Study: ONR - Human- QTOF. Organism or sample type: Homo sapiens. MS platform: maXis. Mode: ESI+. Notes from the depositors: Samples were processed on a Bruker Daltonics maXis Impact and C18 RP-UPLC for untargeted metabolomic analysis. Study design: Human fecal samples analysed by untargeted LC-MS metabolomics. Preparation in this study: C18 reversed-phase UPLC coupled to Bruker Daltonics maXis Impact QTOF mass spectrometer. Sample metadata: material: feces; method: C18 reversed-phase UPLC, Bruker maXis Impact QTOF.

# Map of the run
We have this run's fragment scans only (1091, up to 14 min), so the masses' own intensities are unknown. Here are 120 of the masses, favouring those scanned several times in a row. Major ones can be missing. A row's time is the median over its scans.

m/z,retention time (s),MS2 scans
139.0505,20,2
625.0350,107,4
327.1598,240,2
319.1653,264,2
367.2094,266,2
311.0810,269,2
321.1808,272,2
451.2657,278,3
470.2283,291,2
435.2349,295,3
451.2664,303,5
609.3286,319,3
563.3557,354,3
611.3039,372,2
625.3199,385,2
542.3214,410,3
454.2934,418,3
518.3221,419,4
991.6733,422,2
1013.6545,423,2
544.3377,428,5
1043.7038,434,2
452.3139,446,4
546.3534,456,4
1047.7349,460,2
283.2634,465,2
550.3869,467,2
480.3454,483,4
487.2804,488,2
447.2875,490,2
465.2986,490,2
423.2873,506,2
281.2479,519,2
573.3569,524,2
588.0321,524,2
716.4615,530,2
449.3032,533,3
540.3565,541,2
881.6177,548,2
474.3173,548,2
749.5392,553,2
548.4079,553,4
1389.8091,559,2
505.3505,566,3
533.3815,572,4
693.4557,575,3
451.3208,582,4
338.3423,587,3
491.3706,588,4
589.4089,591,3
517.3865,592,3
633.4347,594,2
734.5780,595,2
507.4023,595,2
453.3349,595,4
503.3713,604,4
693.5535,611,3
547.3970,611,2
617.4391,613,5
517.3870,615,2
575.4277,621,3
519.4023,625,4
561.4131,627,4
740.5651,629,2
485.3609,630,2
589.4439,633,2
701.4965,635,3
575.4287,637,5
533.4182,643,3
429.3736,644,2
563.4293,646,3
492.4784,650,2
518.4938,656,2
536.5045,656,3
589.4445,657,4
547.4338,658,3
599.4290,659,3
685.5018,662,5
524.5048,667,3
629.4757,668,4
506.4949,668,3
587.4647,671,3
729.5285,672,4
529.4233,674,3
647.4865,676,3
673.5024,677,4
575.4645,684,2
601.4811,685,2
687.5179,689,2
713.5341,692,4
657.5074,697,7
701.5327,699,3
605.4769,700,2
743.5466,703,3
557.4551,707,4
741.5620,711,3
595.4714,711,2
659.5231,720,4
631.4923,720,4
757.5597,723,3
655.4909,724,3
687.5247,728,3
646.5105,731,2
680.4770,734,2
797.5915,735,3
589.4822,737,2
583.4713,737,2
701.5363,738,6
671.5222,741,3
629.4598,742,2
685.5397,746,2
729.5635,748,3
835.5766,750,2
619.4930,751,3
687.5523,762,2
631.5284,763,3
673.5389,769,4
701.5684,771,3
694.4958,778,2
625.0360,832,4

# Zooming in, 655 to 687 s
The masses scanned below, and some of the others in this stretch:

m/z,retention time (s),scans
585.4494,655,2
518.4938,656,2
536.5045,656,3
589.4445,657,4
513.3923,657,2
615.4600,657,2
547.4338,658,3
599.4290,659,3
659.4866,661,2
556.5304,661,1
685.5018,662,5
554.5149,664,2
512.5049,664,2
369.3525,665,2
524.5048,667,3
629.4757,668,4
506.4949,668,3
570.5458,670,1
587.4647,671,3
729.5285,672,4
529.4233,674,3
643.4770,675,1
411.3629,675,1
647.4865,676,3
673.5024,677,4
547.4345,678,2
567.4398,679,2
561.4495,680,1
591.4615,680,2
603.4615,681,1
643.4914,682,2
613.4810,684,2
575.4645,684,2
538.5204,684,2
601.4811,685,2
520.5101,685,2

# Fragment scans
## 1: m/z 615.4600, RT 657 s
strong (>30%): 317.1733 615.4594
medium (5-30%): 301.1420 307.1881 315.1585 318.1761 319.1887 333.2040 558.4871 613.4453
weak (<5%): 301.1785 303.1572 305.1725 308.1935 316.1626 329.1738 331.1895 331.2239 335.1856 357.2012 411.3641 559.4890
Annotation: Tentative composition C36H64NaO6+. Estimated probability 0.57.
Peak assignments:
- 615.4594 precursor
- 411.3641 C29H47O+
- 333.2040 C18H30NaO4+
- 331.2239 C19H32NaO3+
- 319.1887 C17H28NaO4+
- 317.1733 C17H26NaO4+
- 315.1585 C17H24NaO4+
- 307.1881 C16H28NaO4+
- 305.1725 C16H26NaO4+
- 303.1572 C16H24NaO4+
- 301.1420 C16H22NaO4+
Ranked candidates for C36H64O6 [M+Na]+:
- 0.17 CCCCCCCCCCCC=CCCC(O)C(O)CCC(O)C1CCC(CCCCCCCC2=CC(C)OC2=O)O1
- 0.09 CCCCCCCCCCC(O)C1CCC(C2CCC(C(O)CCCCCCCCCCCC3=CC(C)OC3=O)O2)O1
- 0.08 calamistrin E, CCCCCCCCCC=CCCC(O)C1CCC(C(O)CCCCCCCCCC(O)CCC2=CC(C)OC2=O)O1
- 0.06 CCCCCCCCCCC(O)C1CCC(C2CCC(C(O)CCCCCCCCC(O)CC3=CC(C)OC3=O)C2)O1
- 0.60 other

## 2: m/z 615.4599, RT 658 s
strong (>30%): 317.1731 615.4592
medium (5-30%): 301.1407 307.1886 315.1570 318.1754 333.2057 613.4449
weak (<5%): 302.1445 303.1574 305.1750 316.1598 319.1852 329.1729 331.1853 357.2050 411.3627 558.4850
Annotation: Tentative composition C36H64NaO6+. Estimated probability 0.57.
Peak assignments:
- 615.4592 precursor
- 333.2057 C20H29O4+
- 317.1731 C17H26NaO4+
- 315.1570 C17H24NaO4+
- 307.1886 C16H28NaO4+
- 305.1750 C18H25O4+
- 301.1407 C16H22NaO4+
Ranked candidates for C36H64O6 [M+Na]+:
- 0.18 CCCCCCCCCCCC=CCCC(O)C(O)CCC(O)C1CCC(CCCCCCCC2=CC(C)OC2=O)O1
- 0.09 CCCCCCCCCCC(O)C1CCC(C2CCC(C(O)CCCCCCCCCCCC3=CC(C)OC3=O)O2)O1
- 0.08 calamistrin E, CCCCCCCCCC=CCCC(O)C1CCC(C(O)CCCCCCCCCC(O)CCC2=CC(C)OC2=O)O1
- 0.06 CCCCCCCCCCC(O)C1CCC(C2CCC(C(O)CCCCCCCCC(O)CC3=CC(C)OC3=O)C2)O1
- 0.59 other

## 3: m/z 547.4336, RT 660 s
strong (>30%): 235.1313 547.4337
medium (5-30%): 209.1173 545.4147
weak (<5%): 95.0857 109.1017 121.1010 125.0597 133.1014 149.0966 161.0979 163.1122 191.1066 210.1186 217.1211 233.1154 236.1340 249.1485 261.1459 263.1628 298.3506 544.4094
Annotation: Low-mass fragments fit 149.0966 C10H13O+, 125.0597 C7H9O2+.

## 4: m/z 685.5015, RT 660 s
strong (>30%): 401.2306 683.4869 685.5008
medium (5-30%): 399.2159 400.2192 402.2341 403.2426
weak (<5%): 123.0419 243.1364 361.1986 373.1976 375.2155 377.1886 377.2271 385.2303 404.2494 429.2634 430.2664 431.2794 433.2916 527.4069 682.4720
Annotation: Tentative composition C40H70NaO7+. Estimated probability 0.64.
Peak assignments:
- 685.5008 precursor
- 401.2306 C22H34NaO5+
- 399.2159 C22H32NaO5+

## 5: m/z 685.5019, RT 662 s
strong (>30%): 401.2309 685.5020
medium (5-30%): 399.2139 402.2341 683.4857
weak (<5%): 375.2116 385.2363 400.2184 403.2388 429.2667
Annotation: Tentative composition C40H70NaO7+. Estimated probability 0.64.
Peak assignments:
- 685.5020 precursor
- 401.2309 C22H34NaO5+
- 399.2139 C22H32NaO5+

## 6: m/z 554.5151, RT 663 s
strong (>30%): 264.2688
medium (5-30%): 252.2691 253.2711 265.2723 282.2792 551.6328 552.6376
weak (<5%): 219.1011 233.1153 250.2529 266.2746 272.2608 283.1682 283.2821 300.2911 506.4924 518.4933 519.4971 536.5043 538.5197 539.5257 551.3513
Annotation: Likely formula C34H67NO4 ([M+H]+, ion C34H68NO4+). Estimated probability 0.98.
Peak assignments:
- 518.4933 C34H64NO2+ (loss of 2 H2O)
- 282.2792 C18H36NO+
- 264.2688 C18H34N+
- 252.2691 C17H34N+

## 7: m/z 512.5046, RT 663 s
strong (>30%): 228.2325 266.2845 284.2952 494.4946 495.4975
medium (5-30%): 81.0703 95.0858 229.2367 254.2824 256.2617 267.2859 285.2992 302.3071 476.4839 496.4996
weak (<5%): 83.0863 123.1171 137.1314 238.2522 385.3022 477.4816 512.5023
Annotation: Level 3: C32H65NO3 | [M+H]+ | Cer 32:0;O2 or isomer. (ceramide).
Peak assignments:
- 512.5023 precursor
- 494.4946 C32H64NO2+ (loss of H2O)
- 476.4839 C32H62NO+ (loss of 2 H2O)
- 302.3071 C18H40NO2+
- 284.2952 C18H38NO+
- 266.2845 C18H36N+
- 228.2325 C14H30NO+
- 123.1171 C9H15+
- 95.0858 C7H11+

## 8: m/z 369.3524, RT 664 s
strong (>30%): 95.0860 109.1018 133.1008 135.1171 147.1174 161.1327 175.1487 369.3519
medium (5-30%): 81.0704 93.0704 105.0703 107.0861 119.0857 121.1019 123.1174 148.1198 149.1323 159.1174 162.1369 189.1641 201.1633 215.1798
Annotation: Composition C27H45+; not identified further. Estimated probability 1.00. Class: Steroids and steroid derivatives.
Peak assignments:
- 369.3519 precursor
- 215.1798 C16H23+
- 201.1633 C15H21+
- 189.1641 C14H21+
- 175.1487 C13H19+
- 161.1327 C12H17+
- 159.1174 C12H15+
- 149.1323 C11H17+
- 147.1174 C11H15+
- 135.1171 C10H15+
- 133.1008 C10H13+
- 123.1174 C9H15+
- 121.1019 C9H13+
- 119.0857 C9H11+
- 109.1018 C8H13+
- 107.0861 C8H11+
- 105.0703 C8H9+
- 95.0860 C7H11+
- 93.0704 C7H9+
- 81.0704 C6H9+

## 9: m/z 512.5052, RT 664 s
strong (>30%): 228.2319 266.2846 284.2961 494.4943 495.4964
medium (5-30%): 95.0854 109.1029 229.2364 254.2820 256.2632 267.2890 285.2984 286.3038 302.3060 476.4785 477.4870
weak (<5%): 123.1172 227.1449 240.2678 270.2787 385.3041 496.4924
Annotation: Tentative: Cer 32:0;O2 (C32H65NO3, [M+H]+).
Peak assignments:
- 494.4943 C32H64NO2+ (loss of H2O)
- 302.3060 C18H40NO2+
- 284.2961 C18H38NO+
- 266.2846 C18H36N+
- 256.2632 C16H34NO+
- 228.2319 C14H30NO+
- 123.1172 C9H15+
- 95.0854 C7H11+

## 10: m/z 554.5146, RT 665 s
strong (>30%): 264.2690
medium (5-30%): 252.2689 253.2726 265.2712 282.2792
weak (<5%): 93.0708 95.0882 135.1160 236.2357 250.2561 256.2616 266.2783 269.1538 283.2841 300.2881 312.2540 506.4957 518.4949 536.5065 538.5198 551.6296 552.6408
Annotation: Likely formula C34H67NO4 ([M+H]+, ion C34H68NO4+). Estimated probability 0.99.
Peak assignments:
- 518.4949 C34H64NO2+ (loss of 2 H2O)
- 282.2792 C18H36NO+
- 264.2690 C18H34N+
- 252.2689 C17H34N+

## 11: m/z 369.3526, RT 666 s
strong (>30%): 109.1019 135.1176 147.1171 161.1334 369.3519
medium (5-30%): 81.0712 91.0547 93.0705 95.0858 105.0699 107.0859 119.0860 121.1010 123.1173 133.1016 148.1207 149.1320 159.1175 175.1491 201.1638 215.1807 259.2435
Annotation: Composition C27H45+; not identified further. Estimated probability 1.00. Class: Steroids and steroid derivatives.
Peak assignments:
- 369.3519 precursor
- 259.2435 C19H31+
- 215.1807 C16H23+
- 201.1638 C15H21+
- 175.1491 C13H19+
- 161.1334 C12H17+
- 159.1175 C12H15+
- 149.1320 C11H17+
- 147.1171 C11H15+
- 135.1176 C10H15+
- 133.1016 C10H13+
- 123.1173 C9H15+
- 121.1010 C9H13+
- 119.0860 C9H11+
- 109.1019 C8H13+
- 107.0859 C8H11+
- 105.0699 C8H9+
- 95.0858 C7H11+
- 93.0705 C7H9+
- 91.0547 C7H7+

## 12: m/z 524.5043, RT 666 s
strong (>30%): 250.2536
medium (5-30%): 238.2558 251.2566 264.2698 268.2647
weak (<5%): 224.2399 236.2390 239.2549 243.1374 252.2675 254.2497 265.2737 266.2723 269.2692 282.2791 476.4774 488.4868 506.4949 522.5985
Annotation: Likely formula C33H65NO3 ([M+H]+, ion C33H66NO3+). Estimated probability 1.00. Class: Sphingolipids.
Peak assignments:
- 268.2647 C17H34NO+
- 264.2698 C18H34N+
- 250.2536 C17H32N+

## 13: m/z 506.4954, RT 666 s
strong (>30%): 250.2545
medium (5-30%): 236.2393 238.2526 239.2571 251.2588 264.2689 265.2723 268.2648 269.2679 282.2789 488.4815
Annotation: Appears at about the same time as scan 12, and the two masses fit one molecule, C33H65NO3, as [M+H]+ there and [M+H-H2O]+ here. So this ion is probably C33H64NO2+.
Peak assignments:
- 282.2789 C18H36NO+
- 268.2648 C17H34NO+
- 264.2689 C18H34N+
- 250.2545 C17H32N+
- 238.2526 C16H32N+

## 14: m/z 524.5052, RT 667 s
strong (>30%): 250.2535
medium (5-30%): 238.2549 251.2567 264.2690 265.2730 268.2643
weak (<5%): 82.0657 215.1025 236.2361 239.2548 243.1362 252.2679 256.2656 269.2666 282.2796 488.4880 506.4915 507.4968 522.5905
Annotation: Likely formula C33H65NO3 ([M+H]+, ion C33H66NO3+). Estimated probability 1.00. Class: Sphingolipids.
Peak assignments:
- 268.2643 C17H34NO+
- 264.2690 C18H34N+
- 250.2535 C17H32N+

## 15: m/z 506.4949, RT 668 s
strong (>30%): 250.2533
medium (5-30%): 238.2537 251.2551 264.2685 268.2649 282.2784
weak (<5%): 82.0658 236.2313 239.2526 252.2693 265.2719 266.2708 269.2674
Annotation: Elutes with scan 12, and the two masses fit one molecule, C33H65NO3, as [M+H]+ there and [M+H-H2O]+ here. That would make the ion C33H64NO2+.
Peak assignments:
- 268.2649 C17H34NO+
- 264.2685 C18H34N+
- 250.2533 C17H32N+
- 238.2537 C16H32N+

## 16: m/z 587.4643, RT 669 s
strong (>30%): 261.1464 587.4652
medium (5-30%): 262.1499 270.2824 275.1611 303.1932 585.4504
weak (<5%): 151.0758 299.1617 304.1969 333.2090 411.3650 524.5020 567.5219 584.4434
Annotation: Tentative composition C35H64NaO5+. Estimated probability 0.59.
Peak assignments:
- 587.4652 precursor
- 303.1932 C17H28NaO3+
- 261.1464 C14H22NaO3+
Ranked candidates for C35H64O5 [M+Na]+:
- 0.08 CCCCCCCCCCCCCCCCC(O)C1CCC(C(O)CCCCCCCCC2=CC(C)OC2=O)O1
- 0.07 CCCCCCCCCCCCCCCCCCC(O)C1CCC(C(O)CCCCCCC2=CC(C)OC2=O)O1
- 0.04 CCCCCCCCCCCC(O)C1CCC(C(O)CCCCCCCCCCCCCC2=CC(C)OC2=O)O1
- 0.04 CCCCCCCCCCCCCC(O)C1CCC(C(O)CCCCCCCCCCCC2=CC(C)OC2=O)O1
- 0.77 other

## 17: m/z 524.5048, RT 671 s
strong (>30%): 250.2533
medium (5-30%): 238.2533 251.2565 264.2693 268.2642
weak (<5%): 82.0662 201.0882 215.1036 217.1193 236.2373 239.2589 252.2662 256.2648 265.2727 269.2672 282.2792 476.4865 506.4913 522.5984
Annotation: Likely formula C33H65NO3 ([M+H]+, ion C33H66NO3+). Estimated probability 1.00.
Peak assignments:
- 268.2642 C17H34NO+
- 264.2693 C18H34N+
- 250.2533 C17H32N+
- 238.2533 C16H32N+

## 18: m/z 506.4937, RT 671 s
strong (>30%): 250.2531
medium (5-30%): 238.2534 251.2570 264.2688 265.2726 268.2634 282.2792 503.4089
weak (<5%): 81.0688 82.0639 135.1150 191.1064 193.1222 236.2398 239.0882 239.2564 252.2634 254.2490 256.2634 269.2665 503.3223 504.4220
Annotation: Elutes with scan 12, and the two masses fit one molecule, C33H65NO3, as [M+H]+ there and [M+H-H2O]+ here. That would make the ion C33H64NO2+.
Peak assignments:
- 282.2792 C18H36NO+
- 268.2634 C17H34NO+
- 264.2688 C18H34N+
- 254.2490 C16H32NO+
- 250.2531 C17H32N+
- 238.2534 C16H32N+

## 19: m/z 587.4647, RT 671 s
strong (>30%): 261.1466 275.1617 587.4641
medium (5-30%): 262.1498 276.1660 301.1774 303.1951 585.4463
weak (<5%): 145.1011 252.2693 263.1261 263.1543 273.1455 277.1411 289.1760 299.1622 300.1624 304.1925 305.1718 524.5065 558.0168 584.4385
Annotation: Tentative composition C35H64NaO5+. Estimated probability 0.59.
Peak assignments:
- 587.4641 precursor
- 303.1951 C19H27O3+
- 301.1774 C17H26NaO3+
- 275.1617 C15H24NaO3+
- 261.1466 C14H22NaO3+
Ranked candidates for C35H64O5 [M+Na]+:
- 0.08 CCCCCCCCCCCCCCCCC(O)C1CCC(C(O)CCCCCCCCC2=CC(C)OC2=O)O1
- 0.07 CCCCCCCCCCCCCCCCCCC(O)C1CCC(C(O)CCCCCCC2=CC(C)OC2=O)O1
- 0.04 CCCCCCCCCCCC(O)C1CCC(C(O)CCCCCCCCCCCCCC2=CC(C)OC2=O)O1
- 0.04 CCCCCCCCCCCCCC(O)C1CCC(C(O)CCCCCCCCCCCC2=CC(C)OC2=O)O1
- 0.77 other

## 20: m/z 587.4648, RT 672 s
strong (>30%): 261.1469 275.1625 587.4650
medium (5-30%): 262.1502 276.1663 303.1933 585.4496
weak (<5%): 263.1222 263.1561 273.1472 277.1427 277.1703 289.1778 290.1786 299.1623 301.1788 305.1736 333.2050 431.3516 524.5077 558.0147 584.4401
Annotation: Tentative composition C35H64NaO5+. Estimated probability 0.59. Class: Fatty Acyls.
Peak assignments:
- 587.4650 precursor
- 303.1933 C17H28NaO3+
- 301.1788 C17H26NaO3+
- 275.1625 C15H24NaO3+
- 273.1472 C15H22NaO3+
- 261.1469 C14H22NaO3+
Ranked candidates for C35H64O5 [M+Na]+:
- 0.08 CCCCCCCCCCCCCCCCC(O)C1CCC(C(O)CCCCCCCCC2=CC(C)OC2=O)O1
- 0.07 CCCCCCCCCCCCCCCCCCC(O)C1CCC(C(O)CCCCCCC2=CC(C)OC2=O)O1
- 0.04 CCCCCCCCCCCC(O)C1CCC(C(O)CCCCCCCCCCCCCC2=CC(C)OC2=O)O1
- 0.04 CCCCCCCCCCCCCC(O)C1CCC(C(O)CCCCCCCCCCCC2=CC(C)OC2=O)O1
- 0.77 other

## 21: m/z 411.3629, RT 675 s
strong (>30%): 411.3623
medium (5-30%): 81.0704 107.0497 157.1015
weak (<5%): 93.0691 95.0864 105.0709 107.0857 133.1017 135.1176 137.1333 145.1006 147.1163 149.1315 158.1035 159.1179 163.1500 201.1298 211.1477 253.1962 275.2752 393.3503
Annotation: Composition C29H47O+; not identified further. Estimated probability 1.00. Class: Steroids and steroid derivatives.
Peak assignments:
- 411.3623 precursor
- 253.1962 C19H25+
- 211.1477 C16H19+
- 159.1179 C12H15+
- 157.1015 C12H13+
- 147.1163 C11H15+
- 145.1006 C11H13+
- 137.1333 C10H17+
- 135.1176 C10H15+
- 133.1017 C10H13+
- 107.0857 C8H11+
- 107.0497 C7H7O+
- 105.0709 C8H9+
- 95.0864 C7H11+
- 93.0691 C7H9+
- 81.0704 C6H9+
Ranked candidates for C29H46O [M+H]+:
- 0.32 Stigmasta-3,5-dien-7-one, CCC(CCC(C)C1CCC2C3C(=O)C=C4C=CCCC4(C)C3CCC12C)C(C)C
- 0.15 CCC(CCC(C)C1CCC2C3=CC=C4CC(O)C=CC4(C)C3CCC21C)C(C)C
- 0.53 other

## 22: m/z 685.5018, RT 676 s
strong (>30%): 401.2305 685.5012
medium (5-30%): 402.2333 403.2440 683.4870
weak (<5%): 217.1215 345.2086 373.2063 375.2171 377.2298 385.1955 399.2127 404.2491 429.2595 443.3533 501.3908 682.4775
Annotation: Tentative composition C40H70NaO7+. Estimated probability 0.64.
Peak assignments:
- 685.5012 precursor
- 401.2305 C22H34NaO5+

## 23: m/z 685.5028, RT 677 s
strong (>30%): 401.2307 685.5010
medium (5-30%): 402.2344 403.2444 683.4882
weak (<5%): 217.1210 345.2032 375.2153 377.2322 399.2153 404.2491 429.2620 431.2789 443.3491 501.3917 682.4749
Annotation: Tentative composition C40H70NaO7+. Estimated probability 0.64.
Peak assignments:
- 685.5010 precursor
- 401.2307 C22H34NaO5+
- 399.2153 C22H32NaO5+

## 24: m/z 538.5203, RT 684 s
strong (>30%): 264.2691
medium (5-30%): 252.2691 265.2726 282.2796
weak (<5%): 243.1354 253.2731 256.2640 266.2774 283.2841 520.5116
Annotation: Level 3: Cer 18:1;O2/16:0 | C34H67NO3 | [M+H]+.
Peak assignments:
- 282.2796 C18H36NO+
- 264.2691 C18H34N+
- 252.2691 C17H34N+

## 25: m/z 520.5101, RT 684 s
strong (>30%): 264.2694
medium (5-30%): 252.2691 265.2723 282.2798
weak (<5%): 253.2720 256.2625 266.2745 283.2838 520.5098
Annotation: Elutes with scan 24, and together they fit one molecule, C34H67NO3, as [M+H]+ there and [M+H-H2O]+ here. ceramide; Cer 18:1;O2/16:0; C34H67NO3; [M+H-H2O]+.
Peak assignments:
- 520.5098 precursor
- 282.2798 C18H36NO+
- 264.2694 C18H34N+
- 252.2691 C17H34N+

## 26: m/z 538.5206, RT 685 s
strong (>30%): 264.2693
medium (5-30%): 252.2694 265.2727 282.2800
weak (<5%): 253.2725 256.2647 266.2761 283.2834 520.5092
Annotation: Level 3: Cer 18:1;O2/16:0 | C34H67NO3 | [M+H]+.
Peak assignments:
- 282.2800 C18H36NO+
- 264.2693 C18H34N+
- 252.2694 C17H34N+

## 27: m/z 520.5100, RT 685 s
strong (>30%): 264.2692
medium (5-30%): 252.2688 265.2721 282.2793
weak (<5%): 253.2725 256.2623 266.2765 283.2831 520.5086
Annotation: Comes out with scan 24, and the two masses fit one molecule, C34H67NO3, as [M+H]+ there and [M+H-H2O]+ here. The fragments point to ceramide: Cer 18:1;O2/16:0, C34H67NO3, [M+H-H2O]+. Double-bond positions are not determined.
Peak assignments:
- 520.5086 precursor
- 282.2793 C18H36NO+
- 264.2692 C18H34N+
- 252.2688 C17H34N+

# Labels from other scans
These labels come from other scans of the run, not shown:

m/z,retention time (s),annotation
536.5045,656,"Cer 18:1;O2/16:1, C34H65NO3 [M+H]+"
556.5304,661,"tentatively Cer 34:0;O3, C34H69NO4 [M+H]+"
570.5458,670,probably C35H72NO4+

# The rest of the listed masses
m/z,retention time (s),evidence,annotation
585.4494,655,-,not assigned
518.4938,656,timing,probably [M+H-H2O]+ of the molecule that gives 536.5045 (Cer 18:1;O2/16:1)
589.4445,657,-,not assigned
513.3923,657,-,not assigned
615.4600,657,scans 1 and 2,tentatively C36H64NaO6+
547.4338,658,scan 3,not assigned
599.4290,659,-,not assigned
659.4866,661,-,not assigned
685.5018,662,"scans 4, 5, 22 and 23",tentatively C40H70NaO7+
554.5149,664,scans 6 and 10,probably C34H67NO4 [M+H]+
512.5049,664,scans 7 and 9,"tentatively Cer 32:0;O2 or an isomer, C32H65NO3 [M+H]+"
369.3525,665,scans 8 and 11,C27H45+
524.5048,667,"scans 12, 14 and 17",probably C33H65NO3 [M+H]+
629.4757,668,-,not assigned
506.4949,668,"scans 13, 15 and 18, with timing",probably [M+H-H2O]+ of the molecule that gives 524.5048 (C33H65NO3)
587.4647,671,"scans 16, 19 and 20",tentatively C35H64NaO5+
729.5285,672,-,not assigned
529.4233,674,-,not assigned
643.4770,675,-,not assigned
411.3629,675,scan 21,C29H47O+
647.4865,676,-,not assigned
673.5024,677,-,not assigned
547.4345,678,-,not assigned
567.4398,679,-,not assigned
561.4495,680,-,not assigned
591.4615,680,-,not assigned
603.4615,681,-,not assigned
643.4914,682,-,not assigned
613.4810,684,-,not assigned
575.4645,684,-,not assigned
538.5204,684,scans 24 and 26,"Cer 18:1;O2/16:0, C34H67NO3 [M+H]+"
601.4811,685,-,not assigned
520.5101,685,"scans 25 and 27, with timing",probably [M+H-H2O]+ of the molecule that gives 538.5204 (Cer 18:1;O2/16:0)

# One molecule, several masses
- At 656 s, 2 masses probably come from one molecule, Cer 18:1;O2/16:1 (C34H65NO3): 536.5045 [M+H]+ and 518.4938 [M+H-H2O]+.
- At 667 s, 2 masses probably come from one molecule, C33H65NO3: 524.5048 [M+H]+ and 506.4949 [M+H-H2O]+.
- At 684 s, 2 masses probably come from one molecule, Cer 18:1;O2/16:0 (C34H67NO3): 538.5204 [M+H]+ and 520.5101 [M+H-H2O]+.